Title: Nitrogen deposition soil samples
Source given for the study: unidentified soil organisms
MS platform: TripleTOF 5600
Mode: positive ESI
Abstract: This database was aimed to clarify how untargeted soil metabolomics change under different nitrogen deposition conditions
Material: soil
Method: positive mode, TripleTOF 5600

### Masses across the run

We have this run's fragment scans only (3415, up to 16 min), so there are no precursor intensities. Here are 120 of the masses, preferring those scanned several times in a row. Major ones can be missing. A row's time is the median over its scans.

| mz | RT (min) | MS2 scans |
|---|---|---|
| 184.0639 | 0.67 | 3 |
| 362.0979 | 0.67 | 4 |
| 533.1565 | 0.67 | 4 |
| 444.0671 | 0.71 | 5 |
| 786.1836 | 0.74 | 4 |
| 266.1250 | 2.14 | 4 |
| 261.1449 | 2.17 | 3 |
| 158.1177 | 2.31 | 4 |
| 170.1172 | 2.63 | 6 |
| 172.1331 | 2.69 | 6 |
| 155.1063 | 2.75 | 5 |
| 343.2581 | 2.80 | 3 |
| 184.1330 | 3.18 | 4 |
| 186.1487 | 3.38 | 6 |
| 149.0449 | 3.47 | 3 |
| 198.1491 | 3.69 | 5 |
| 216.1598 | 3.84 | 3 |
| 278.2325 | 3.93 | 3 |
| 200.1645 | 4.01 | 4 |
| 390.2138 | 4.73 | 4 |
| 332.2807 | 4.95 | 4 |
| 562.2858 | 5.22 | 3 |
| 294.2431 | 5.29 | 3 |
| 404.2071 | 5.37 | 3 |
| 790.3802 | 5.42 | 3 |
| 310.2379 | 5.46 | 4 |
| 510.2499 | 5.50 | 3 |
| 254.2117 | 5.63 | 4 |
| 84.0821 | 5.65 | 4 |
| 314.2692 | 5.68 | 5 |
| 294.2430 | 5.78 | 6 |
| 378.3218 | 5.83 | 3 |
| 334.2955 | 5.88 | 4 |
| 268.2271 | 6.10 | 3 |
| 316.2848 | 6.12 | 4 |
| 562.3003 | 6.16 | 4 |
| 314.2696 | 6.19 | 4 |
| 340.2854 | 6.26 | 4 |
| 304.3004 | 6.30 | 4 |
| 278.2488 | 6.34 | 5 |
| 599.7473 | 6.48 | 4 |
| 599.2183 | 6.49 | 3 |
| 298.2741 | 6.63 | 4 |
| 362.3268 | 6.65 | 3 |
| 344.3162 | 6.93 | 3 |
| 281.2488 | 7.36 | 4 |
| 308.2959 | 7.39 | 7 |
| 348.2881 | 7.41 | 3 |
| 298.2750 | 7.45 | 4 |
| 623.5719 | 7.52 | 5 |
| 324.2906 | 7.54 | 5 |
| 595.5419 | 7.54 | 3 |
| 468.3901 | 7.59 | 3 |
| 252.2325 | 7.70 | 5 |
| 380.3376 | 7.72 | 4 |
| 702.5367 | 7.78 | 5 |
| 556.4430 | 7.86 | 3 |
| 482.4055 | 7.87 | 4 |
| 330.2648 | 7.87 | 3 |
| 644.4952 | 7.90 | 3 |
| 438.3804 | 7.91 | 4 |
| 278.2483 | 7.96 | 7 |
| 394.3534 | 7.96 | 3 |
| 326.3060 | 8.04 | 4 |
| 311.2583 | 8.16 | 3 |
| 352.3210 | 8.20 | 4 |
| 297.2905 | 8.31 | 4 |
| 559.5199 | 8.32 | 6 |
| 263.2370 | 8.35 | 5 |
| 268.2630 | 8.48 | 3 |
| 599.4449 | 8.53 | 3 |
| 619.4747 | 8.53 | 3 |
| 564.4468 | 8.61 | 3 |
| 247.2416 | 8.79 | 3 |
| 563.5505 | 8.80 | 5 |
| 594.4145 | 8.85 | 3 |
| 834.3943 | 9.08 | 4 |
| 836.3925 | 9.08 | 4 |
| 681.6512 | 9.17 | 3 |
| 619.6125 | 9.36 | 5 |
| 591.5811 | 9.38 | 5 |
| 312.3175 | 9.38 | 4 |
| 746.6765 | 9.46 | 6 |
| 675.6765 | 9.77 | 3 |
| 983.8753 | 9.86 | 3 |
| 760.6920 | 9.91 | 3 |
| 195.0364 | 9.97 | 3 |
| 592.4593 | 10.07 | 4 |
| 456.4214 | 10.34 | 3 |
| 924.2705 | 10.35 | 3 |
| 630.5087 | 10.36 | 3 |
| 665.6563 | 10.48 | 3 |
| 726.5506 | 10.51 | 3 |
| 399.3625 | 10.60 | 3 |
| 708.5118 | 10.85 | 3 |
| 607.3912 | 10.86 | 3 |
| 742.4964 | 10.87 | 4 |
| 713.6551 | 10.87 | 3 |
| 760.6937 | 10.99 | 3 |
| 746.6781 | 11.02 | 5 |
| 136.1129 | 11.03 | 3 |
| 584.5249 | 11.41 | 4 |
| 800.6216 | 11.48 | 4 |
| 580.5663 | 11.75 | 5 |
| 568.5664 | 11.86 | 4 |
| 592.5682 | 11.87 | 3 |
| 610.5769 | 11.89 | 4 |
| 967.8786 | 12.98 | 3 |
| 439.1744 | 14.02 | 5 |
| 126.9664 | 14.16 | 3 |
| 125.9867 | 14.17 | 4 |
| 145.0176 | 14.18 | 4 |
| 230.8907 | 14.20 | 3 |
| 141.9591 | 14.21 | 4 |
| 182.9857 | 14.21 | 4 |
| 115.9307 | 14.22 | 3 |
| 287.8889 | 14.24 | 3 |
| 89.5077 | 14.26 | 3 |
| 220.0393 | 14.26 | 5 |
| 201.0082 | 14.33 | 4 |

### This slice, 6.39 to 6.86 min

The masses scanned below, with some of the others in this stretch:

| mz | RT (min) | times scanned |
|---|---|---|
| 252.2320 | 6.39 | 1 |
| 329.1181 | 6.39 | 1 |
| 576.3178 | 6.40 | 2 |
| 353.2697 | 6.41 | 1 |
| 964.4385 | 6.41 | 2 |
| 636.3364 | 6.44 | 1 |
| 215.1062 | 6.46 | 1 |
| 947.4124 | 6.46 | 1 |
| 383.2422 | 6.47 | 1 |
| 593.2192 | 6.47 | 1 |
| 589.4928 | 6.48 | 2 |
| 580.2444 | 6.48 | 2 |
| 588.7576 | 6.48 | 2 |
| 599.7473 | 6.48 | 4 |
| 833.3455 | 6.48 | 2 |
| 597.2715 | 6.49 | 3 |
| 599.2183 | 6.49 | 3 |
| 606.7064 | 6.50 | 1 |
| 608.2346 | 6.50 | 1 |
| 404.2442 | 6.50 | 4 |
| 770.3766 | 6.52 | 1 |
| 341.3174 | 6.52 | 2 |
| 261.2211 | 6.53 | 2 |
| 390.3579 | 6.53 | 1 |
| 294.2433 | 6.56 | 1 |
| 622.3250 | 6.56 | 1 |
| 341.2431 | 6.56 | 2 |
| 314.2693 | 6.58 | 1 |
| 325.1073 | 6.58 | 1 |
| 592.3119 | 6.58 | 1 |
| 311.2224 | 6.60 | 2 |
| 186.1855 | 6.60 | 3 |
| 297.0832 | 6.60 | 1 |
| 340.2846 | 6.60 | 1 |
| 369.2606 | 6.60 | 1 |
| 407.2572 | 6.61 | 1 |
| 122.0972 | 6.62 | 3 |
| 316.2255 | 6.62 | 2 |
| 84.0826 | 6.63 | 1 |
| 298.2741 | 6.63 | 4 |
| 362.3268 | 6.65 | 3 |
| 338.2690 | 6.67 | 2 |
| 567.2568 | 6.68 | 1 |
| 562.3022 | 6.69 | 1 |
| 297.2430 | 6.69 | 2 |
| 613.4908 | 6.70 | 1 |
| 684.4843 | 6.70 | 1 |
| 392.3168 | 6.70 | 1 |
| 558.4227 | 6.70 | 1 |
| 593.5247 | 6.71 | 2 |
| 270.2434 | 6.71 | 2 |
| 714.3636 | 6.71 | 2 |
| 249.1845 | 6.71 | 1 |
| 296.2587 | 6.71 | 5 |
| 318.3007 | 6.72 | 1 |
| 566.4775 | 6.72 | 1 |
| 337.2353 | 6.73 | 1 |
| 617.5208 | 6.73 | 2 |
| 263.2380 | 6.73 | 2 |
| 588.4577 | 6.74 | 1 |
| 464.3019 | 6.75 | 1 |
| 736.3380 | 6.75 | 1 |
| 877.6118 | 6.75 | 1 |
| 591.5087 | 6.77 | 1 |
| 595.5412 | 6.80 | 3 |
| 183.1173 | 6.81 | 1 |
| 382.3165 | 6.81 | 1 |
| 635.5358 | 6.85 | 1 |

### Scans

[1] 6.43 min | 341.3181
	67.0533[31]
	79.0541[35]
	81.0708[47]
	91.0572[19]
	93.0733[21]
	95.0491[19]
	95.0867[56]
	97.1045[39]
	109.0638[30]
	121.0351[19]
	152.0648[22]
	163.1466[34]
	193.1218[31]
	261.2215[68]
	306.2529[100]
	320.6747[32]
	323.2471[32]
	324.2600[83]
Small ions: 95.0867 C7H11+, 81.0708 C6H9+. Formula: undetermined. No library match.

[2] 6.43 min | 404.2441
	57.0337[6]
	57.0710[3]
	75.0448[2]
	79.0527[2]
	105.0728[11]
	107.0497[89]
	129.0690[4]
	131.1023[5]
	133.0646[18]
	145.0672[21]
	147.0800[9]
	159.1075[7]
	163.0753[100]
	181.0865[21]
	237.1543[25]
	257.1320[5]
The ion is C23H34NO5+. Estimated probability 0.98.
Assigned peaks:
  257.1320 C20H17+
  181.0865 C10H13O3+
  163.0753 C10H11O2+
  147.0800 C10H11O+
  133.0646 C9H9O+
  107.0497 C7H7O+
  57.0337 C3H5O+

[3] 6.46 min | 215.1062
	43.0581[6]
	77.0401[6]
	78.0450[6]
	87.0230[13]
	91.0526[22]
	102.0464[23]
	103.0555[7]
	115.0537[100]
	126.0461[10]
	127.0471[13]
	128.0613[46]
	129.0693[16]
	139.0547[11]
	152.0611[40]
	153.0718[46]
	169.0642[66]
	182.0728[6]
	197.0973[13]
The ion is C14H15O2+. Estimated probability 1.00.
Assigned peaks:
  197.0973 C14H13O+ (loss of H2O)
  169.0642 C12H9O+ (loss of C2H6O)
  153.0718 C12H9+ (loss of C2H6O2)
  139.0547 C11H7+ (loss of C3H8O2)
  129.0693 C10H9+ (loss of C4H6O2)
  115.0537 C9H7+
  103.0555 C8H7+
  77.0401 C6H5+

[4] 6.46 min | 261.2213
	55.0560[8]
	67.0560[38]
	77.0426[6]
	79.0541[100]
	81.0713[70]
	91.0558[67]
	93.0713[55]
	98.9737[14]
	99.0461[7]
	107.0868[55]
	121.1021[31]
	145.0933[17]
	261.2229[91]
The ion is C18H29O+. Estimated probability 1.00.
Assigned peaks:
  261.2229 C18H29O+ (precursor)
  121.1021 C9H13+
  107.0868 C8H11+
  93.0713 C7H9+
  91.0558 C7H7+
  81.0713 C6H9+
  79.0541 C6H7+

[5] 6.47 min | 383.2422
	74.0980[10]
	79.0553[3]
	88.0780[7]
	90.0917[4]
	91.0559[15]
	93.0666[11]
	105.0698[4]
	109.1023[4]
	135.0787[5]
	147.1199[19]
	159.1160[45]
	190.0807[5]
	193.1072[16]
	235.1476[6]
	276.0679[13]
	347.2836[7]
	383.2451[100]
Small ions: 109.1023 C8H13+, 90.0917 C4H12NO+, 79.0553 C6H7+, 74.0980 C4H12N+. Formula: undetermined. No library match.

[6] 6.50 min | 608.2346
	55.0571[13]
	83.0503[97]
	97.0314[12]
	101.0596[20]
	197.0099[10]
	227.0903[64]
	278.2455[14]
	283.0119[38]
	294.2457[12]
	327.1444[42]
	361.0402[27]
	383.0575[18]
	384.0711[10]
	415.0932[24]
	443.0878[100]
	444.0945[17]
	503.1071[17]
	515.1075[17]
Ion formula probably C29H38NO13+. Estimated probability 0.55.
Assigned peaks:
  361.0402 C13H13O12+
  327.1444 C16H23O7+
  294.2457 C18H32NO2+
  227.0903 C11H15O5+
  197.0099 C8H5O6+
  101.0596 C5H9O2+
  83.0503 C5H7O+

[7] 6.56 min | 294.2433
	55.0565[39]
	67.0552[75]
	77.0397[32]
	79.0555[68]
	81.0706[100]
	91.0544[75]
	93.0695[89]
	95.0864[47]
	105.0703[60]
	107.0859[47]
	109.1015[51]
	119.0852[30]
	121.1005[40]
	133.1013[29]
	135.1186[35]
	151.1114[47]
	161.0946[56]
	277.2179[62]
The ion is C18H32NO2+. Estimated probability 0.99.
Assigned peaks:
  277.2179 C18H29O2+ (loss of NH3)
  151.1114 C10H15O+
  135.1186 C10H15+
  133.1013 C10H13+
  121.1005 C9H13+
  119.0852 C9H11+
  109.1015 C8H13+
  107.0859 C8H11+
  105.0703 C8H9+
  95.0864 C7H11+
  93.0695 C7H9+
  91.0544 C7H7+
  81.0706 C6H9+
  79.0555 C6H7+
  77.0397 C6H5+
  67.0552 C5H7+

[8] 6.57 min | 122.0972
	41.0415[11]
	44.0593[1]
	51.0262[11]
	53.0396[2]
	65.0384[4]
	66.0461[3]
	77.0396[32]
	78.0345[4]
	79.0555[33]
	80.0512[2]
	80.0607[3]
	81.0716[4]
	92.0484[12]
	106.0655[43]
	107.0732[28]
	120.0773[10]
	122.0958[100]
Ion C8H12N+, likely [M+H]+ of C8H11N; structure open. Estimated probability 0.99. Likely class: Pyridines and derivatives.
Candidates for C8H11N [M+H]+, with the chance of each:
  2,4,6-Trimethylpyridine, Cc1cc(C)nc(C)c1, p=0.28
  2,3,6-trimethylpyridine, Cc1ccc(C)c(C)n1, p=0.06
  2,3,5-Trimethylpyridine, Cc1cnc(C)c(C)c1, p=0.04
  none of these, p=0.62
Assigned peaks:
  122.0958 C8H12N+ (precursor)
  106.0655 C7H8N+ (loss of CH4)
  92.0484 C6H6N+ (loss of C2H6)
  81.0716 C6H9+ (loss of C2H3N)
  79.0555 C6H7+ (loss of C2H5N)
  78.0345 C5H4N+ (loss of C3H8)
  77.0396 C6H5+ (loss of C2H7N)
  65.0384 C5H5+ (loss of C3H7N)
  53.0396 C4H5+ (loss of C4H7N)

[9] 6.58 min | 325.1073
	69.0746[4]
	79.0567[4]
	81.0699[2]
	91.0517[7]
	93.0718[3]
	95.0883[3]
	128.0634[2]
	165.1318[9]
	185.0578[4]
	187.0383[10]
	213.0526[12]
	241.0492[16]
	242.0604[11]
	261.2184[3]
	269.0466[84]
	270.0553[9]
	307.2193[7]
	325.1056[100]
Ion formula probably C19H17O5+. Estimated probability 0.85.
Assigned peaks:
  325.1056 C19H17O5+ (precursor)
  269.0466 C15H9O5+ (loss of C4H8)
  241.0492 C14H9O4+ (loss of C5H8O)
  187.0383 C11H7O3+

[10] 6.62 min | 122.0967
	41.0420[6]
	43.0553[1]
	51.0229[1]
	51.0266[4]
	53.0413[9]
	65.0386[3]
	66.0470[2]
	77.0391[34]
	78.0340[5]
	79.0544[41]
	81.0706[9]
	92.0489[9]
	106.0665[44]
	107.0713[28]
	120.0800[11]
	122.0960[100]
Ion C8H12N+, likely [M+H]+ of C8H11N; structure open. Estimated probability 0.99. Likely class: Pyridines and derivatives.
Candidates for C8H11N [M+H]+, with the chance of each:
  2,4,6-Trimethylpyridine, Cc1cc(C)nc(C)c1, p=0.28
  2,3,6-trimethylpyridine, Cc1ccc(C)c(C)n1, p=0.06
  2,3,5-Trimethylpyridine, Cc1cnc(C)c(C)c1, p=0.04
  none of these, p=0.62
Assigned peaks:
  122.0960 C8H12N+ (precursor)
  106.0665 C7H8N+ (loss of CH4)
  92.0489 C6H6N+ (loss of C2H6)
  81.0706 C6H9+ (loss of C2H3N)
  79.0544 C6H7+ (loss of C2H5N)
  78.0340 C5H4N+ (loss of C3H8)
  77.0391 C6H5+ (loss of C2H7N)
  65.0386 C5H5+ (loss of C3H7N)

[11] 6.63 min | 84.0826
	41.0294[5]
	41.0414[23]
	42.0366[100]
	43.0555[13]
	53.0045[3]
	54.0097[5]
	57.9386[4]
Mass differences fit C3H6 to 42.0366. Small ions: 43.0555 C3H7+. Formula: undetermined. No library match.

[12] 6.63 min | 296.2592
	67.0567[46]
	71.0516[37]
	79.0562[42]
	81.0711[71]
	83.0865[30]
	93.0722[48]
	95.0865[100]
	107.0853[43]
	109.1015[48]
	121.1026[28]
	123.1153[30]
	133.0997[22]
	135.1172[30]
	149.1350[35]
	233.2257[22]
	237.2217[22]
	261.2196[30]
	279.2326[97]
The ion is C18H34NO2+. Estimated probability 0.98.
Assigned peaks:
  279.2326 C18H31O2+ (loss of NH3)
  261.2196 C18H29O+ (loss of H2O + NH3)
  237.2217 C16H29O+ (loss of C2H5NO)
  233.2257 C17H29+ (loss of CH5NO2)
  135.1172 C10H15+
  121.1026 C9H13+
  109.1015 C8H13+
  107.0853 C8H11+
  95.0865 C7H11+
  83.0865 C6H11+
  81.0711 C6H9+

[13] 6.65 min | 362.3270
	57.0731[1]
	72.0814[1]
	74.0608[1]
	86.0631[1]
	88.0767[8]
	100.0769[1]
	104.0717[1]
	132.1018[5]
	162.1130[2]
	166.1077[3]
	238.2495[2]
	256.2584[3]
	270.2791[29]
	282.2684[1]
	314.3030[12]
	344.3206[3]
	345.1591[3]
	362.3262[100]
The ion is C20H44NO4+. Estimated probability 0.97. Likely class: Organonitrogen compounds.
Candidates for C20H43NO4 [M+H]+, with the chance of each:
  3-[2,3-dihydroxypropyl(tetradecyl)amino]propane-1,2-diol, CCCCCCCCCCCCCCN(CC(O)CO)CC(O)CO, p=0.23
  none of these, p=0.77
Assigned peaks:
  362.3262 C20H44NO4+ (precursor)
  270.2791 C17H36NO+ (loss of C3H8O3)
  166.1077 C6H16NO4+
  162.1130 C7H16NO3+
  132.1018 C6H14NO2+
  104.0717 C4H10NO2+
  88.0767 C4H10NO+

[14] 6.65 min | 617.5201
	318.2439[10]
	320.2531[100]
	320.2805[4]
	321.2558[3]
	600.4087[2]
The ion is C36H70N2NaO4+. Estimated probability 0.96.

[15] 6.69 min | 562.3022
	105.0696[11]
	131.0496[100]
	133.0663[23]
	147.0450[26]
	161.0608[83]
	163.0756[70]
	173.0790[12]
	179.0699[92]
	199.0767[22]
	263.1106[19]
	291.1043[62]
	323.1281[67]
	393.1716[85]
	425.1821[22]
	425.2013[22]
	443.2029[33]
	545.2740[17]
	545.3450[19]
Tentatively COc1cc(C(O)C(COC(=O)CC(C)C)Oc2ccc(C=CCOC(=O)CC(C)C)cc2OC)ccc1O or a related isomer (C30H40O9, [M+NH4]+). Estimated probability 0.51.
Candidates for C30H40O9 [M+NH4]+, with the chance of each:
  COc1cc(C(O)C(COC(=O)CC(C)C)Oc2ccc(C=CCOC(=O)CC(C)C)cc2OC)ccc1O, p=0.41
  none of these, p=0.59
Assigned peaks:
  545.2740 C30H41O9+ (loss of NH3)
  425.1821 C21H29O9+
  291.1043 C19H15O3+
  199.0767 C13H11O2+
  179.0699 C10H11O3+
  163.0756 C10H11O2+
  161.0608 C10H9O2+
  147.0450 C9H7O2+
  133.0663 C9H9O+
  131.0496 C9H7O+
  105.0696 C8H9+

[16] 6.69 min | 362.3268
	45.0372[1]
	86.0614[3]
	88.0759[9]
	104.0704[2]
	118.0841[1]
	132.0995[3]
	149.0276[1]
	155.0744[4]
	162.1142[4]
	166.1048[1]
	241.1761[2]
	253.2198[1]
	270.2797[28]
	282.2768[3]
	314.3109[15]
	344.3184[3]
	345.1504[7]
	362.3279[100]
The ion is C20H44NO4+. Estimated probability 0.97. Likely class: Organonitrogen compounds.
Candidates for C20H43NO4 [M+H]+, with the chance of each:
  3-[2,3-dihydroxypropyl(tetradecyl)amino]propane-1,2-diol, CCCCCCCCCCCCCCN(CC(O)CO)CC(O)CO, p=0.23
  none of these, p=0.77
Assigned peaks:
  362.3279 C20H44NO4+ (precursor)
  344.3184 C20H42NO3+ (loss of H2O)
  270.2797 C17H36NO+ (loss of C3H8O3)
  162.1142 C7H16NO3+
  104.0704 C4H10NO2+
  88.0759 C4H10NO+
  86.0614 C4H8NO+

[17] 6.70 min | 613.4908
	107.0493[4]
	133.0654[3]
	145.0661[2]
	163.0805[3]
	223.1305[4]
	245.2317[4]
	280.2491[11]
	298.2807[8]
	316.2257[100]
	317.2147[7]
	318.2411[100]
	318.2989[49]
Ion formula probably C36H66N2NaO4+. Estimated probability 0.85.
Assigned peaks:
  318.2989 C18H40NO3+
  107.0493 C7H7O+

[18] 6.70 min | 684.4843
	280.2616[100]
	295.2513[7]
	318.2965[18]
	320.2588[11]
Ion formula probably C34H71NO10P+.

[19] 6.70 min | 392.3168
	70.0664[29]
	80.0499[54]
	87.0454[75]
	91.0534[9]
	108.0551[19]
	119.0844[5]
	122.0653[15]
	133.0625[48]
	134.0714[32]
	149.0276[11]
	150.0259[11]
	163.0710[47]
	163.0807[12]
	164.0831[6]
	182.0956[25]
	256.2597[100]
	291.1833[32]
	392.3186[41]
Small ions: 87.0454 C4H7O2+, 80.0499 C5H6N+, 70.0664 C4H8N+. Formula: undetermined. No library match.

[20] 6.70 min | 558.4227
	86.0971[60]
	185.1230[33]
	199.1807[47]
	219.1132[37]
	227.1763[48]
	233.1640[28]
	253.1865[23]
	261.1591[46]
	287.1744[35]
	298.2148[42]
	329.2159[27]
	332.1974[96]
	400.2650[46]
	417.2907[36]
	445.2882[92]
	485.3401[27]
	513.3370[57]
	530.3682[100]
Small ions: 86.0971 C5H12N+. Formula: undetermined. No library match.

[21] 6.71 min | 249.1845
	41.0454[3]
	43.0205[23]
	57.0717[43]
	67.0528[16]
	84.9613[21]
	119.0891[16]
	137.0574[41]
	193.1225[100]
The ion is C16H25O2+. A better scan would help confirm this.

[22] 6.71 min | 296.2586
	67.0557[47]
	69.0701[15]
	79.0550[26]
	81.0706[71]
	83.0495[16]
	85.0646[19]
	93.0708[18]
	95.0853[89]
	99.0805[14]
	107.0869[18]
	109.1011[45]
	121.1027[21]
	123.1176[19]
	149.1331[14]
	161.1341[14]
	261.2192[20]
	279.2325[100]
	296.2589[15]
The ion is C18H34NO2+. Estimated probability 0.98.
Assigned peaks:
  296.2589 C18H34NO2+ (precursor)
  279.2325 C18H31O2+ (loss of NH3)
  161.1341 C12H17+
  149.1331 C11H17+
  123.1176 C9H15+
  121.1027 C9H13+
  109.1011 C8H13+
  107.0869 C8H11+
  99.0805 C6H11O+
  95.0853 C7H11+
  93.0708 C7H9+
  85.0646 C5H9O+
  83.0495 C5H7O+
  81.0706 C6H9+
  79.0550 C6H7+
  69.0701 C5H9+
  67.0557 C5H7+

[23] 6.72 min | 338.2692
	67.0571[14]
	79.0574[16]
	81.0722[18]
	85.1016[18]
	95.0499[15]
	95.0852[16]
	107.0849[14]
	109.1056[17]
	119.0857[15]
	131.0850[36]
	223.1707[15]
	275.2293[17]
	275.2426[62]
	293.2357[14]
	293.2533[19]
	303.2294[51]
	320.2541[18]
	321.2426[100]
The ion is C20H36NO3+. A better scan would help confirm this.

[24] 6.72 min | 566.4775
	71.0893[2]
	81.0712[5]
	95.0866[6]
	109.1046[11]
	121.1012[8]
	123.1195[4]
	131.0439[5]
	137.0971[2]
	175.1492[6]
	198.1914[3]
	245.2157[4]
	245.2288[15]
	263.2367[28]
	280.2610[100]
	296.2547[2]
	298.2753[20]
Ion formula probably C34H64NO5+. A better scan would help confirm this.

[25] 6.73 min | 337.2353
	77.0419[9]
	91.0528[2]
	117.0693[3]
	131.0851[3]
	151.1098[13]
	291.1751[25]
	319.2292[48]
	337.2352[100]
Ion formula probably C18H34NaO4+. A better scan would help confirm this.

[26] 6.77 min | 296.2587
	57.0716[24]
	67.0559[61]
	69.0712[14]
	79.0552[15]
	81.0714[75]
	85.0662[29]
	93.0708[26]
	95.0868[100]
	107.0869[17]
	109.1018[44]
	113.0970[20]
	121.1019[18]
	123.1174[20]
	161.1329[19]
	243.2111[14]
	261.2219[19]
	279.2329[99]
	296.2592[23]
The ion is C18H34NO2+. Estimated probability 1.00.
Assigned peaks:
  296.2592 C18H34NO2+ (precursor)
  279.2329 C18H31O2+ (loss of NH3)
  261.2219 C18H29O+ (loss of H2O + NH3)
  243.2111 C18H27+ (loss of 2 H2O + NH3)
  161.1329 C12H17+
  123.1174 C9H15+
  121.1019 C9H13+
  113.0970 C7H13O+
  109.1018 C8H13+
  107.0869 C8H11+
  95.0868 C7H11+
  93.0708 C7H9+
  85.0662 C5H9O+
  81.0714 C6H9+
  79.0552 C6H7+
  69.0712 C5H9+
  67.0559 C5H7+

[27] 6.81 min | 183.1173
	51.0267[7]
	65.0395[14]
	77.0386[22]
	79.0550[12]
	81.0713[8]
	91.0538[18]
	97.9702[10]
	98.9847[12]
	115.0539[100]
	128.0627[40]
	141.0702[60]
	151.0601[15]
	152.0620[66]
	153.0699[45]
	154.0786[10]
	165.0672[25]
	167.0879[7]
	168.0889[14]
The ion is C14H15+. Estimated probability 0.97.
Assigned peaks:
  153.0699 C12H9+ (loss of C2H6)
  141.0702 C11H9+ (loss of C3H6)
  115.0539 C9H7+ (loss of C5H8)
  91.0538 C7H7+ (loss of C7H8)
  81.0713 C6H9+
  79.0550 C6H7+
  77.0386 C6H5+
  65.0395 C5H5+

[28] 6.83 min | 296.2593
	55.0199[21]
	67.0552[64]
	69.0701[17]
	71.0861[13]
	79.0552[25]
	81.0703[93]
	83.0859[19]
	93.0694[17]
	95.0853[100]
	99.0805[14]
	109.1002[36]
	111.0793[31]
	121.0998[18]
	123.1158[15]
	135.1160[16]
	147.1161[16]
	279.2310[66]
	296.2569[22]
The ion is C18H34NO2+. Estimated probability 1.00.
Assigned peaks:
  296.2569 C18H34NO2+ (precursor)
  279.2310 C18H31O2+ (loss of NH3)
  147.1161 C11H15+
  135.1160 C10H15+
  123.1158 C9H15+
  111.0793 C7H11O+
  109.1002 C8H13+
  99.0805 C6H11O+
  95.0853 C7H11+
  93.0694 C7H9+
  83.0859 C6H11+
  81.0703 C6H9+
  79.0552 C6H7+
  71.0861 C5H11+
  69.0701 C5H9+
  67.0552 C5H7+

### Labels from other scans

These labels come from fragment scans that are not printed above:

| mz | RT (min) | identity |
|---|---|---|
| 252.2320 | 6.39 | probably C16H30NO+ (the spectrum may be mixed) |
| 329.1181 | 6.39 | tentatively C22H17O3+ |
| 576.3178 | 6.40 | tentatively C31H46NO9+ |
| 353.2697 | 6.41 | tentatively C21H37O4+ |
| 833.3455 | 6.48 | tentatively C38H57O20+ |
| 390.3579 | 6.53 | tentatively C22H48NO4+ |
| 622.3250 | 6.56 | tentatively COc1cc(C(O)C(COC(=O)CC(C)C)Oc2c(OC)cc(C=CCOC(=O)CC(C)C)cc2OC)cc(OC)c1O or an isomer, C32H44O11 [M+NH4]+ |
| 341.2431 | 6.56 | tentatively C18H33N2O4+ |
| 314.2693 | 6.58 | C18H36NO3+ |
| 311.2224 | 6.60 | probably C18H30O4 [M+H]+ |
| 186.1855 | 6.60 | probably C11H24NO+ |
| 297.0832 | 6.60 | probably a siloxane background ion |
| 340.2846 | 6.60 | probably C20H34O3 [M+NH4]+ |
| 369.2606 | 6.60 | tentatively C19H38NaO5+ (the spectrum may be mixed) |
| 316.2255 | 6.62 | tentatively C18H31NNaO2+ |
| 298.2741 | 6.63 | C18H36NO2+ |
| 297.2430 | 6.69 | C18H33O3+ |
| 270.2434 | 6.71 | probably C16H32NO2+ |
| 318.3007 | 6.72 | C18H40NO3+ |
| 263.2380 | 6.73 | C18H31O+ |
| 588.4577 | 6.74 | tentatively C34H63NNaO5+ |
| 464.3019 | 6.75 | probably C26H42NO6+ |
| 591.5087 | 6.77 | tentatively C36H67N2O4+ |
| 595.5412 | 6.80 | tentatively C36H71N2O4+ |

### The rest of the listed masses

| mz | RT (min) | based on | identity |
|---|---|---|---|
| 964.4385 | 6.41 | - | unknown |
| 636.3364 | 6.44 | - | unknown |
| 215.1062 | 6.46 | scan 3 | C14H15O2+ |
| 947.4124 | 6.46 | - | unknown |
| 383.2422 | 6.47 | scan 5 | unknown |
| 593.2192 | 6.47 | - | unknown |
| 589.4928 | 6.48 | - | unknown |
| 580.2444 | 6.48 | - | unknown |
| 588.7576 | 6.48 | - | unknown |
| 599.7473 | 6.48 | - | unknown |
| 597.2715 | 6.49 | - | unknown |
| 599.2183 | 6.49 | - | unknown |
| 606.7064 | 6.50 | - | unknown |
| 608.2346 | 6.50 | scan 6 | tentatively C29H38NO13+ |
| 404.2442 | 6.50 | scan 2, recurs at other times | C23H34NO5+ (perhaps background, or a peak's tail) |
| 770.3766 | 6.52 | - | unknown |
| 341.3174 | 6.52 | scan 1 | unknown |
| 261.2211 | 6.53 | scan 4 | C18H29O+ |
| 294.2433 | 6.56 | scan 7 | C18H32NO2+ |
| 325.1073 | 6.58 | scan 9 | tentatively C19H17O5+ |
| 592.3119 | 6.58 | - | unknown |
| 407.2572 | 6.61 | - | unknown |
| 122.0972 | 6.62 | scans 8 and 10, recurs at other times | probably C8H11N [M+H]+ (perhaps background, or a peak's tail) |
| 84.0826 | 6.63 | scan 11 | unknown |
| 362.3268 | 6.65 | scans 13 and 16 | C20H44NO4+ |
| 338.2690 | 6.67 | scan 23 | probably C20H36NO3+ |
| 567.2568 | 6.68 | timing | probably [M+Na]+ of the molecule that gives 562.3022 (C30H40O9) |
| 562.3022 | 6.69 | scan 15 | tentatively COc1cc(C(O)C(COC(=O)CC(C)C)Oc2ccc(C=CCOC(=O)CC(C)C)cc2OC)ccc1O or an isomer, C30H40O9 [M+NH4]+ |
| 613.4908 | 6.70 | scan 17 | tentatively C36H66N2NaO4+ |
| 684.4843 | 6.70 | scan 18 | tentatively C34H71NO10P+ |
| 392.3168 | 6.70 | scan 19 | unknown |
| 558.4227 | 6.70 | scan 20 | unknown |
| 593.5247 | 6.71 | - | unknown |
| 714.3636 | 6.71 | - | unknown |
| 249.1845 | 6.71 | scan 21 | probably C16H25O2+ |
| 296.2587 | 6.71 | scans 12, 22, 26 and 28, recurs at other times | C18H34NO2+ (perhaps background, or a peak's tail) |
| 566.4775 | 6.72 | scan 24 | tentatively C34H64NO5+ |
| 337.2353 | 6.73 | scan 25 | tentatively C18H34NaO4+ |
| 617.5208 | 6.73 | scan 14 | C36H70N2NaO4+ |
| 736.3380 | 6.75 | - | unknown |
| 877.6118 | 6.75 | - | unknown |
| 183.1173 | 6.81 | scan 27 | C14H15+ |
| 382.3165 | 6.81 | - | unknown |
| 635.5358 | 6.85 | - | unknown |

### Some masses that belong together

- At 6.69 min, 2 masses probably come from one molecule, tentatively COc1cc(C(O)C(COC(=O)CC(C)C)Oc2ccc(C=CCOC(=O)CC(C)C)cc2OC)ccc1O or an isomer (C30H40O9): 562.3022 [M+NH4]+ and 567.2568 [M+Na]+.